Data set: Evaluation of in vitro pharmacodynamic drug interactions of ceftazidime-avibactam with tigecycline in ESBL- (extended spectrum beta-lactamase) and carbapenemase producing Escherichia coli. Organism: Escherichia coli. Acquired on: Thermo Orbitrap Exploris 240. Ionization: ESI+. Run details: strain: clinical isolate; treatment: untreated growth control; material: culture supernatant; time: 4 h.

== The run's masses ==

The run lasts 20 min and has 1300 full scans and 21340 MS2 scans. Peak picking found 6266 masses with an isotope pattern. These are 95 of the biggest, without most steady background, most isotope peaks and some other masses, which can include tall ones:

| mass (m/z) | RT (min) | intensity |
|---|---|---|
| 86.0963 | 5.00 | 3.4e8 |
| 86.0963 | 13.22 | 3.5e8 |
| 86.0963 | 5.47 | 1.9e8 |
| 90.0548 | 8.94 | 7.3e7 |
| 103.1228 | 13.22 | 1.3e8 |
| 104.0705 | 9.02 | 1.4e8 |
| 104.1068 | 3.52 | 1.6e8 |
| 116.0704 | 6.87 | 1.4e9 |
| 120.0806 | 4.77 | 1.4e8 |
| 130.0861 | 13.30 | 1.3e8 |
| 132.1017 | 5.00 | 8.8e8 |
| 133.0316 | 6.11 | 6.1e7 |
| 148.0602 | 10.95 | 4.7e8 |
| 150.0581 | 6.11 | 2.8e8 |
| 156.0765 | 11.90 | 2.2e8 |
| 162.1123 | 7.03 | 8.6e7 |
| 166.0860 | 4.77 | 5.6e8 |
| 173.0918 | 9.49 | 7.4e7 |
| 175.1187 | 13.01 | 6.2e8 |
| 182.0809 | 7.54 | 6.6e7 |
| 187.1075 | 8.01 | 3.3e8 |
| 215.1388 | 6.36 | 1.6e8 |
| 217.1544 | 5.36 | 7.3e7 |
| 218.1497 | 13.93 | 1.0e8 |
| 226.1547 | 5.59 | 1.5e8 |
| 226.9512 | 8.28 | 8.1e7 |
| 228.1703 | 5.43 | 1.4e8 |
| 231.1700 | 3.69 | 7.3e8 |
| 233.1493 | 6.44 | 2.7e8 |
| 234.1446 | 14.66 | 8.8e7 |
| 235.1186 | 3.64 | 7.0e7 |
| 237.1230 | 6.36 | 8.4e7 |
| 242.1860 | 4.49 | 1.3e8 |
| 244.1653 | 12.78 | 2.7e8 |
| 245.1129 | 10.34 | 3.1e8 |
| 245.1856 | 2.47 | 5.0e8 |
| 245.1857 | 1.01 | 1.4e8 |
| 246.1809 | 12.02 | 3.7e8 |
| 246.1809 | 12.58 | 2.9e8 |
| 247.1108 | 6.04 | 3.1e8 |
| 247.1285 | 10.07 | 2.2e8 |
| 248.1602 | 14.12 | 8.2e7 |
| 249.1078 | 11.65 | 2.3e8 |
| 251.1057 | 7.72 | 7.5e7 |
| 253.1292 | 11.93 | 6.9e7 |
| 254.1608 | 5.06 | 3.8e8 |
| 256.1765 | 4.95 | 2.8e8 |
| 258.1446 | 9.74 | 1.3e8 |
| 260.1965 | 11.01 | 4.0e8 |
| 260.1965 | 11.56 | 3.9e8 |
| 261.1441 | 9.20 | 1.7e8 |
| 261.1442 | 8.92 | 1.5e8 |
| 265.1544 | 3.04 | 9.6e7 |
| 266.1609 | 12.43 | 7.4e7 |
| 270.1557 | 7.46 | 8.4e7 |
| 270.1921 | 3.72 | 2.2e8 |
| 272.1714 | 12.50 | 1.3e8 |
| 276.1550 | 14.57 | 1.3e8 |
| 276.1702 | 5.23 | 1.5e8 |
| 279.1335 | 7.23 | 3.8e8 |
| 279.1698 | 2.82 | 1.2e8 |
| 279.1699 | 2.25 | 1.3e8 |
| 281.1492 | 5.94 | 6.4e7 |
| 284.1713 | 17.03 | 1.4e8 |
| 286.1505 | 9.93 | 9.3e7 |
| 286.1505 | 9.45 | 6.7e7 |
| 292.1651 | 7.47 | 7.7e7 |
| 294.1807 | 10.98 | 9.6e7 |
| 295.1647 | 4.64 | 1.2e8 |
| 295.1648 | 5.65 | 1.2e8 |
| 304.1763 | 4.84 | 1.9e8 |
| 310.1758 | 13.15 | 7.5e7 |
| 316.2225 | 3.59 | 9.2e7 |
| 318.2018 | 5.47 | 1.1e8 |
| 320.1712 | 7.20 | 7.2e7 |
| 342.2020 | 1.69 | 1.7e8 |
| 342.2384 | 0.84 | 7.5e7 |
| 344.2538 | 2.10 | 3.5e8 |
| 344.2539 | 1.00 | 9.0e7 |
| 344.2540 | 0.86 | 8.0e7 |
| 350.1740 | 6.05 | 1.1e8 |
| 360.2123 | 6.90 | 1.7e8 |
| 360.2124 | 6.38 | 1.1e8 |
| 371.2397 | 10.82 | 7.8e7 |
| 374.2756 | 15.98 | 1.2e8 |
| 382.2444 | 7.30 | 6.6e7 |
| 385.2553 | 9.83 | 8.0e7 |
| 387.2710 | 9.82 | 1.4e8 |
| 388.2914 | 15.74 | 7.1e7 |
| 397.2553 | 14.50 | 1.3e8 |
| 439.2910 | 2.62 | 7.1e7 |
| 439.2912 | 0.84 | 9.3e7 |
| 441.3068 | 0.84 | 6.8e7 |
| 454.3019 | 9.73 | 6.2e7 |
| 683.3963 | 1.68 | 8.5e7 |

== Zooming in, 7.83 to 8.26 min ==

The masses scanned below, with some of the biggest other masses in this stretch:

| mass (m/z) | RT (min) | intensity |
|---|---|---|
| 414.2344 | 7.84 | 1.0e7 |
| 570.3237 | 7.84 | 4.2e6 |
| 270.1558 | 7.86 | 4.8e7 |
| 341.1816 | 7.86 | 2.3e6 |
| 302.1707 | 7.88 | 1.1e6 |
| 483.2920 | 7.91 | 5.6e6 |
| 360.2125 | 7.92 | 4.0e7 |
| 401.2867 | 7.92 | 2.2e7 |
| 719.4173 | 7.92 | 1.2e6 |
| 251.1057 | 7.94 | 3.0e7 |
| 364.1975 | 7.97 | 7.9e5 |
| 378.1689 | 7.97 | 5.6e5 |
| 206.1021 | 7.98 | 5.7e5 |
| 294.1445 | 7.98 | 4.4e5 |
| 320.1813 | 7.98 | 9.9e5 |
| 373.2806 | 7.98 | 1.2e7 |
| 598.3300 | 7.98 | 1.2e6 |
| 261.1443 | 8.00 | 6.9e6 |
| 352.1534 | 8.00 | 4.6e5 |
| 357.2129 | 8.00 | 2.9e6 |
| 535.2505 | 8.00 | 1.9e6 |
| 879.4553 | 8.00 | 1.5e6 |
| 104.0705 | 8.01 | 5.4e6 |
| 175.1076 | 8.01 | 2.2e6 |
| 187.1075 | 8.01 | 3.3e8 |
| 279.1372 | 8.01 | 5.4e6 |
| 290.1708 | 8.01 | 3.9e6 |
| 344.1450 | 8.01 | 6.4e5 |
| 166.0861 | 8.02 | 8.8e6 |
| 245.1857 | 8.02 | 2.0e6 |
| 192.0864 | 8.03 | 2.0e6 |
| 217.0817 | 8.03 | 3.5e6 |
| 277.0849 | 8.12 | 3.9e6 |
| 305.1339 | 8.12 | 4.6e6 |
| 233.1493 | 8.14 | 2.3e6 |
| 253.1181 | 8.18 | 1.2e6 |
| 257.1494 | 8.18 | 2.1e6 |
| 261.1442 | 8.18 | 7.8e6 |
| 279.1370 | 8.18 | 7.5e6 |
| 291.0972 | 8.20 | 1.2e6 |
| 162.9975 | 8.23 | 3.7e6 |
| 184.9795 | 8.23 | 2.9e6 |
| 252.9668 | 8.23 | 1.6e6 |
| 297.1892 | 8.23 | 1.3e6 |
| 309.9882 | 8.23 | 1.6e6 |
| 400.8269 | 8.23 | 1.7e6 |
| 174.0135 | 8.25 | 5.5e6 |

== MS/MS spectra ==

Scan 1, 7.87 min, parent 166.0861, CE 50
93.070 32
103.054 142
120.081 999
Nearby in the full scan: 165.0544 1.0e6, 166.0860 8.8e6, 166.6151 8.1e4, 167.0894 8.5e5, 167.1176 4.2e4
[M+H]+ of Phenylalanine (C9H11NO2); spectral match. NC(Cc1ccccc1)C(=O)O. (Carboxylic acids and derivatives).
Peak assignments:
120.081 C8H10N+ loss of CH2O2
103.054 C8H7+ loss of CH5NO2
93.070 C7H9+ loss of C2H3NO2

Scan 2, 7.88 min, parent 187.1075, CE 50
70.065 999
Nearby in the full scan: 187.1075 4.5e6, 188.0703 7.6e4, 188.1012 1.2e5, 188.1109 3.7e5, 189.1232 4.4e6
Ion C8H15N2O3+, likely [M+H]+ of C8H14N2O3; structure open. Estimated probability 0.99. Likely class: Carboxylic acids and derivatives.
Chance of each structure for C8H14N2O3 [M+H]+:
Alanyl-proline, CC(N)C(=O)N1CCCC1C(=O)O, p=0.37
not listed, p=0.63
Peak assignments:
70.065 C4H8N+

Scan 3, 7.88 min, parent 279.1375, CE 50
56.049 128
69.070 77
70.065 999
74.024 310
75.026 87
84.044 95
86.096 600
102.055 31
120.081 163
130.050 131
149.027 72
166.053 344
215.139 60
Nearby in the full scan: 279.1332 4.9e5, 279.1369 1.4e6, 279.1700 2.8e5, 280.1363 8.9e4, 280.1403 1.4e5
Ion C11H23N2O4S+, likely [M+H]+ of C11H22N2O4S; structure open. Estimated probability 1.00. Likely class: Carboxylic acids and derivatives.
Chance of each structure for C11H22N2O4S [M+H]+:
Ile-Met(O), CCC(C)C(N)C(=O)NC(CC[S+](C)[O-])C(=O)O, p=0.32
CC(C)CC(N)C(=O)NC(CCS(C)=O)C(=O)O, p=0.09
not listed, p=0.59
Peak assignments:
215.139 C10H19N2O3+ loss of CH4OS
166.053 C5H12NO3S+
149.027 C5H9O3S+
130.050 C5H8NO3+
120.081 C8H10N+
86.096 C5H12N+
84.044 C4H6NO+
74.024 C2H4NO2+
70.065 C4H8N+
69.070 C5H9+
56.049 C3H6N+

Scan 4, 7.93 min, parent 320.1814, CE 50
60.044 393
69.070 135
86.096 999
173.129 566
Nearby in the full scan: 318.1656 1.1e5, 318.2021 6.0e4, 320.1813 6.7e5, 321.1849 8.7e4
Ion C13H26N3O6+, likely [M+H]+ of C13H25N3O6; structure open. Estimated probability 0.99.
Chance of each structure for C13H25N3O6 [M+H]+:
Ser-Leu-Thr, CC(C)CC(NC(=O)C(N)CO)C(=O)NC(C(=O)O)C(C)O, p=0.12
Ser-Ile-Thr, CCC(C)C(NC(=O)C(N)CO)C(=O)NC(C(=O)O)C(C)O, p=0.06
not listed, p=0.82
Peak assignments:
173.129 C8H17N2O2+
86.096 C5H12N+
69.070 C5H9+
60.044 C2H6NO+

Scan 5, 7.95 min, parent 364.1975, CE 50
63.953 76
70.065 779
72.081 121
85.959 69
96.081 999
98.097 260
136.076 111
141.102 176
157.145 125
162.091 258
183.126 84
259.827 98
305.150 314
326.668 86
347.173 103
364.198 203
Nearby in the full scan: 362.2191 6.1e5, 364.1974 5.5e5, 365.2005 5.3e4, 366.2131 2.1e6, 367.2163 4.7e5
Ion C17H26N5O4+, likely [M+H]+ of C17H25N5O4; structure open. Estimated probability 0.85. Likely class: Carboxylic acids and derivatives.
Peak assignments:
364.198 precursor
305.150 C16H21N2O4+ loss of CH5N3
162.091 C10H12NO+
157.145 C7H17N4+
141.102 C7H13N2O+
136.076 C8H10NO+
98.097 C6H12N+
96.081 C6H10N+
72.081 C4H10N+
70.065 C4H8N+

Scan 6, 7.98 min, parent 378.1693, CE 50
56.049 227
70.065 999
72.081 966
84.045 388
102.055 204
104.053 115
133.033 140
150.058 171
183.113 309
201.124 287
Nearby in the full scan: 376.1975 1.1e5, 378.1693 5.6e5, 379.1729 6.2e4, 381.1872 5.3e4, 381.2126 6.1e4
Ion C15H28N3O6S+, likely [M+H]+ of C15H27N3O6S; structure open. Estimated probability 1.00.
Chance of each structure for C15H27N3O6S [M+H]+:
Glu-Val-Met, CSCCC(NC(=O)C(NC(=O)C(N)CCC(=O)O)C(C)C)C(=O)O, p=0.54
not listed, p=0.46
Peak assignments:
201.124 C9H17N2O3+
183.113 C9H15N2O2+
150.058 C5H12NO2S+
133.033 C5H9O2S+
104.053 C4H10NS+
102.055 C4H8NO2+
84.045 C4H6NO+
72.081 C4H10N+
70.065 C4H8N+
56.049 C3H6N+

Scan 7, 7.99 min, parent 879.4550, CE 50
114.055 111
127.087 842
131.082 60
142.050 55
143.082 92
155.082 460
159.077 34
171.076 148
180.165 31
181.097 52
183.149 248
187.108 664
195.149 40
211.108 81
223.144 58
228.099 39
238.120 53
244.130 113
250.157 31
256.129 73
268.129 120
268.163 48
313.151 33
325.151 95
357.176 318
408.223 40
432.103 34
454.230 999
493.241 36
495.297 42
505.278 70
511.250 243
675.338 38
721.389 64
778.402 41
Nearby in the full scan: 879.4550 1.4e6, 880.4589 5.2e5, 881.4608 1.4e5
Tentative composition C39H63N10O13+. Estimated probability 0.68.
Peak assignments:
495.297 C28H39N4O4+
357.176 C15H25N4O6+
268.163 C9H18N9O+
268.129 C12H18N3O4+
256.129 C11H18N3O4+
223.144 C12H19N2O2+
211.108 C10H15N2O3+
187.108 C8H15N2O3+
183.149 C10H19N2O+
181.097 C9H13N2O2+
171.076 C7H11N2O3+
155.082 C7H11N2O2+
143.082 C6H11N2O2+
142.050 C6H8NO3+
131.082 C5H11N2O2+
127.087 C6H11N2O+
114.055 C5H8NO2+

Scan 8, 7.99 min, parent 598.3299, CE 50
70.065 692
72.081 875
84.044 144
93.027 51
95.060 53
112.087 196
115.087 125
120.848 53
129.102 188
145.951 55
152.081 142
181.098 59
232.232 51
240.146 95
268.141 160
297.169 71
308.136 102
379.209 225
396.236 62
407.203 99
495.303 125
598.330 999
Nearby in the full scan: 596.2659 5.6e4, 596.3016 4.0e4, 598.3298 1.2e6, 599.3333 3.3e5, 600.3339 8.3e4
Ion C25H44N9O8+, likely [M+H]+ of C25H43N9O8; structure open. Estimated probability 0.97. Likely class: Polypeptides.
Chance of each structure for C25H43N9O8 [M+H]+:
CC(C)C(NC(=O)CNC(=O)C(CCCNC(=N)N)NC(=O)C1CCC(=O)N1)C(=O)NC(C(=O)NCC(=O)O)C(C)C (in silico), p=0.22
not listed, p=0.78
Peak assignments:
598.330 precursor
495.303 C22H39N8O5+
407.203 C18H27N6O5+
396.236 C17H30N7O4+
379.209 C17H27N6O4+
308.136 C14H14N9+
297.169 C16H25O5+
268.141 C11H18N5O3+
240.146 C10H18N5O2+
152.081 C7H10N3O+
129.102 C6H13N2O+
115.087 C5H11N2O+
112.087 C5H10N3+
95.060 C5H7N2+
84.044 C4H6NO+
72.081 C4H10N+
70.065 C4H8N+

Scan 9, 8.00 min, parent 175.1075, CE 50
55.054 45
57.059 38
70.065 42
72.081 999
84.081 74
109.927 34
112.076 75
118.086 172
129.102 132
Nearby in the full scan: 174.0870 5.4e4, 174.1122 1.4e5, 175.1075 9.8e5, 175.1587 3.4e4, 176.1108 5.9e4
[M+H]+, C7H14N2O3, CC(C)C(N=C(O)CN)C(=O)O, Gly-Val [level 2]. (Carboxylic acids and derivatives).
Peak assignments:
129.102 C6H13N2O+ loss of CH2O2
118.086 C5H12NO2+ loss of C2H3NO
72.081 C4H10N+ valine immonium
55.054 C4H7+

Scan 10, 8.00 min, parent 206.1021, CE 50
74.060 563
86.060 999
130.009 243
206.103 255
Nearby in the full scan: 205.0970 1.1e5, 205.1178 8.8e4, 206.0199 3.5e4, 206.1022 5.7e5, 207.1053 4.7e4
Composition C8H16NO5+; not identified further. Estimated probability 0.98.
Peak assignments:
206.103 precursor
86.060 C4H8NO+
74.060 C3H8NO+

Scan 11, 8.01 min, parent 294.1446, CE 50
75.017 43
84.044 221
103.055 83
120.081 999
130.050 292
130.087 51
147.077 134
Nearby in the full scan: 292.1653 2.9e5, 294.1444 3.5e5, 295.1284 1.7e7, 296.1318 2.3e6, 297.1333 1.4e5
Likely Phe-Gln, NC(=O)CCC(NC(=O)C(N)Cc1ccccc1)C(=O)O or a close isomer (C14H19N3O4, [M+H]+). Estimated probability 0.72. Likely class: Carboxylic acids and derivatives.
Peak assignments:
147.077 C5H11N2O3+
130.087 C6H12NO2+
130.050 C5H8NO3+
120.081 C8H10N+
103.055 C8H7+
84.044 C4H6NO+

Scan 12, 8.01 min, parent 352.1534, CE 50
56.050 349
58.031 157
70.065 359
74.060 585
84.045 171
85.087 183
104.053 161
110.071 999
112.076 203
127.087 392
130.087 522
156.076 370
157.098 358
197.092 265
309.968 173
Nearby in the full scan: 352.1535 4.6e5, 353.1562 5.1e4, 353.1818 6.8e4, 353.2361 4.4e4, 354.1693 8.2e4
Tentatively Thr-Thr-Met, CSCCC(NC(=O)C(NC(=O)C(N)C(C)O)C(C)O)C(=O)O or a related isomer (C13H25N3O6S, [M+H]+). Estimated probability 0.51.
Chance of each structure for C13H25N3O6S [M+H]+:
Thr-Thr-Met, CSCCC(NC(=O)C(NC(=O)C(N)C(C)O)C(C)O)C(=O)O, p=0.44
not listed, p=0.56
Peak assignments:
197.092 C9H13N2O3+
157.098 C7H13N2O2+
156.076 C6H10N3O2+
130.087 C6H12NO2+
127.087 C6H11N2O+
110.071 C5H8N3+
104.053 C4H10NS+
84.045 C4H6NO+
74.060 C3H8NO+
70.065 C4H8N+
56.050 C3H6N+

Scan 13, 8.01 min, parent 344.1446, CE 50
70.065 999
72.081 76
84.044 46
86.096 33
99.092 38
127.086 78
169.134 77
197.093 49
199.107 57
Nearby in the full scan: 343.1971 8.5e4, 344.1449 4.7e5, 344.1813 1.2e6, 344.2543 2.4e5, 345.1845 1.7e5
Ion C14H22N3O7+, likely [M+H]+ of C14H21N3O7; structure open. A better scan would help confirm this. Estimated probability 0.92. The spectrum may be mixed.
Peak assignments:
199.107 C9H15N2O3+
197.093 C9H13N2O3+
169.134 C9H17N2O+
127.086 C6H11N2O+
84.044 C4H6NO+
72.081 C4H10N+
70.065 C4H8N+

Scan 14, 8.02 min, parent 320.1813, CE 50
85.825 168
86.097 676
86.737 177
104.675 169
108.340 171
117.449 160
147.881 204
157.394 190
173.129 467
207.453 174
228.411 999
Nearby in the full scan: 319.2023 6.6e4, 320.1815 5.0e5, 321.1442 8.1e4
Composition C13H26N3O6+; not identified further. A better scan would help confirm this. Some main peaks are unassigned, so the spectrum may be mixed.

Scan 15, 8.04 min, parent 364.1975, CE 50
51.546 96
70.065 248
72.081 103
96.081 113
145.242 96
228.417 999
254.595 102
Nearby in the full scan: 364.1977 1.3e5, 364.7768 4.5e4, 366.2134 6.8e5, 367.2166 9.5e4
Tentative composition C17H26N5O4+. Some main peaks are unassigned, so the spectrum may be mixed.

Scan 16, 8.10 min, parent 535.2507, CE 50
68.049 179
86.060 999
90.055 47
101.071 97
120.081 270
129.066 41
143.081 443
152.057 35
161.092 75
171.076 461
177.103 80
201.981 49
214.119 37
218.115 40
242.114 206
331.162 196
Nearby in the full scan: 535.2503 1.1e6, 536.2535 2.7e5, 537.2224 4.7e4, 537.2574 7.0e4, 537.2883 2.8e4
Ion C24H35N6O8+, likely [M+H]+ of C24H34N6O8; structure open. Estimated probability 0.96. Likely class: Carboxylic acids and derivatives.
Chance of each structure for C24H34N6O8 [M+H]+:
CC(NC(=O)C(C)NC(=O)CNC(=O)C1CC(O)CN1C(=O)C(Cc1ccccc1)NC(=O)CN)C(=O)O (in silico), p=0.19
not listed, p=0.81
Peak assignments:
242.114 C10H16N3O4+
171.076 C7H11N2O3+
161.092 C6H13N2O3+
143.081 C6H11N2O2+
129.066 C5H9N2O2+
120.081 C8H10N+
101.071 C4H9N2O+
90.055 C3H8NO2+
86.060 C4H8NO+
68.049 C4H6N+

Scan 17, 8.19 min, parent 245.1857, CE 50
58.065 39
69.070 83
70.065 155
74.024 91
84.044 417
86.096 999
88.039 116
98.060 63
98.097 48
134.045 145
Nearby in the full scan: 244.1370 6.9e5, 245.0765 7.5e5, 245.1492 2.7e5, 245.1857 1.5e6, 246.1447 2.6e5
Tentatively H-Leu-Ile-OH, CCC(C)C(NC(=O)C(N)CC(C)C)C(=O)O or a related isomer (C12H24N2O3, [M+H]+). Estimated probability 0.53. Likely class: Carboxylic acids and derivatives.
Peak assignments:
98.097 C6H12N+
98.060 C5H8NO+
88.039 C3H6NO2+
86.096 C5H12N+
84.044 C4H6NO+
74.024 C2H4NO2+
70.065 C4H8N+
69.070 C5H9+

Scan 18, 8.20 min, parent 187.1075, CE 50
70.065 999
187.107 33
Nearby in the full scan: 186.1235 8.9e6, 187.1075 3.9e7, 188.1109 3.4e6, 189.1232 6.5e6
Ion C8H15N2O3+, likely [M+H]+ of C8H14N2O3; structure open. A better scan would help confirm this. Estimated probability 0.91.
Chance of each structure for C8H14N2O3 [M+H]+:
H-pro-ala-oh, CC(NC(=O)C1CCCN1)C(=O)O, p=0.17
Alanyl-proline, CC(N)C(=O)N1CCCC1C(=O)O, p=0.05
not listed, p=0.78
Peak assignments:
187.107 precursor
70.065 C4H8N+

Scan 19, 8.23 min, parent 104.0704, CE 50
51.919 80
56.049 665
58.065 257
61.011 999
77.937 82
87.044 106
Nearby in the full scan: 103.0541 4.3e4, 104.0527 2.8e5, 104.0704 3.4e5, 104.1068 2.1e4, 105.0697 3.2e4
Ion C4H10NO2+, likely [M+H]+ of C4H9NO2; structure open. Estimated probability 0.85.
Chance of each structure for C4H9NO2 [M+H]+:
(3-aminooxetan-3-yl)methanol, NC1(CO)COC1, p=0.11
not listed, p=0.89
Peak assignments:
87.044 C4H7O2+ loss of NH3
58.065 C3H8N+ loss of CH2O2
56.049 C3H6N+ loss of CH4O2

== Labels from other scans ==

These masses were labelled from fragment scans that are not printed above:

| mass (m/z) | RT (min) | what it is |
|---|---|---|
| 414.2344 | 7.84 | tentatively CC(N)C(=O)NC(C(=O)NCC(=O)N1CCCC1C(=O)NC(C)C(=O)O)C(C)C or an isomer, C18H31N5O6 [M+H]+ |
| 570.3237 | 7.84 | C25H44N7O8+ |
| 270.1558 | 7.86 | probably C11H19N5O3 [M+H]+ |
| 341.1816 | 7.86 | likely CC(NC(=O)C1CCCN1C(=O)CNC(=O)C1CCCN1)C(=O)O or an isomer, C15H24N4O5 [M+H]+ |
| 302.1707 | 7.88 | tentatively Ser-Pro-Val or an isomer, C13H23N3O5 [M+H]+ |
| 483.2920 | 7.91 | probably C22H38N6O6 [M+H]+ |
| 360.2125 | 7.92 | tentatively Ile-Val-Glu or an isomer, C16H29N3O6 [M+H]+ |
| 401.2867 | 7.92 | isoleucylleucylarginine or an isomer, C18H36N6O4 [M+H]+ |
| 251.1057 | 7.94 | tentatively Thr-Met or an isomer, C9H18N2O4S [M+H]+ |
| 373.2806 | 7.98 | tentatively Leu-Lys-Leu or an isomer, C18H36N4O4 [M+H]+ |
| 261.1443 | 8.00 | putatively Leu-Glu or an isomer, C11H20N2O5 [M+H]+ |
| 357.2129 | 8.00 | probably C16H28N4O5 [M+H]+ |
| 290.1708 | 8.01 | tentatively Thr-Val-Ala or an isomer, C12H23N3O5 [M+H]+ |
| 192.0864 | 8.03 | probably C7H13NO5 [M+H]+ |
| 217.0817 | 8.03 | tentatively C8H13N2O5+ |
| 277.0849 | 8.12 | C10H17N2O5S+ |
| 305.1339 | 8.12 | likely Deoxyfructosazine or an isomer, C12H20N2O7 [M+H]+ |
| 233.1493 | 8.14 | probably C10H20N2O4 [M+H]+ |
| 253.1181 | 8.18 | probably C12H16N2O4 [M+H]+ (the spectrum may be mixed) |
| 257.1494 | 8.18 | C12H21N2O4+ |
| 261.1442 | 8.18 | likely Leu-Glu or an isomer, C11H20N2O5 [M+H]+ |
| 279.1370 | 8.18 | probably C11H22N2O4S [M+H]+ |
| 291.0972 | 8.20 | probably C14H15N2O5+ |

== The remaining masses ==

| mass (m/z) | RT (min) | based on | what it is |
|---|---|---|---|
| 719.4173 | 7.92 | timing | probably [2M+H]+ of the molecule that gives 360.2125 (tentatively Ile-Val-Glu or an isomer) |
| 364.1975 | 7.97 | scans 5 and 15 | probably C17H25N5O4 [M+H]+ |
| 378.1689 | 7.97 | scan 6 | probably C15H27N3O6S [M+H]+ |
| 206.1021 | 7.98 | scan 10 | C8H16NO5+ |
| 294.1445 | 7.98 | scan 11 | likely Phe-Gln or an isomer, C14H19N3O4 [M+H]+ |
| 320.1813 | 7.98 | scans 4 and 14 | probably C13H25N3O6 [M+H]+ |
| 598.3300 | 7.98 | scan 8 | probably C25H43N9O8 [M+H]+ |
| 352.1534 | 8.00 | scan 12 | tentatively Thr-Thr-Met or an isomer, C13H25N3O6S [M+H]+ |
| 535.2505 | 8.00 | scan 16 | probably C24H34N6O8 [M+H]+ |
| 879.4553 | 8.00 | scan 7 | tentatively C39H63N10O13+ |
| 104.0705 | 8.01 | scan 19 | probably C4H9NO2 [M+H]+ |
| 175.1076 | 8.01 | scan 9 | putatively Gly-Val, C7H14N2O3 [M+H]+ |
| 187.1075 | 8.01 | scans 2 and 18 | probably C8H14N2O3 [M+H]+ |
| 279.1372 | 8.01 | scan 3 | probably C11H22N2O4S [M+H]+ |
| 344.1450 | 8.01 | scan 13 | probably C14H21N3O7 [M+H]+ (the spectrum may be mixed) |
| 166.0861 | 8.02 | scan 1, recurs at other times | putatively Phenylalanine, C9H11NO2 [M+H]+ (perhaps background, or a peak's tail) |
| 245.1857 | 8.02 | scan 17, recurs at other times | tentatively H-Leu-Ile-OH or an isomer, C12H24N2O3 [M+H]+ (perhaps background, or a peak's tail) |
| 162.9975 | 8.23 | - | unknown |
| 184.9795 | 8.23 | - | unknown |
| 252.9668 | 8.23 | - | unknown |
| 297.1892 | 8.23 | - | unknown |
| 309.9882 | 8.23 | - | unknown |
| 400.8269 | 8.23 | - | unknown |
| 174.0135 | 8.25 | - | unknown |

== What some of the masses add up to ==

- At 7.92 min, 2 masses probably come from one molecule, tentatively Ile-Val-Glu or an isomer (C16H29N3O6): 360.2125 [M+H]+ and 719.4173 [2M+H]+.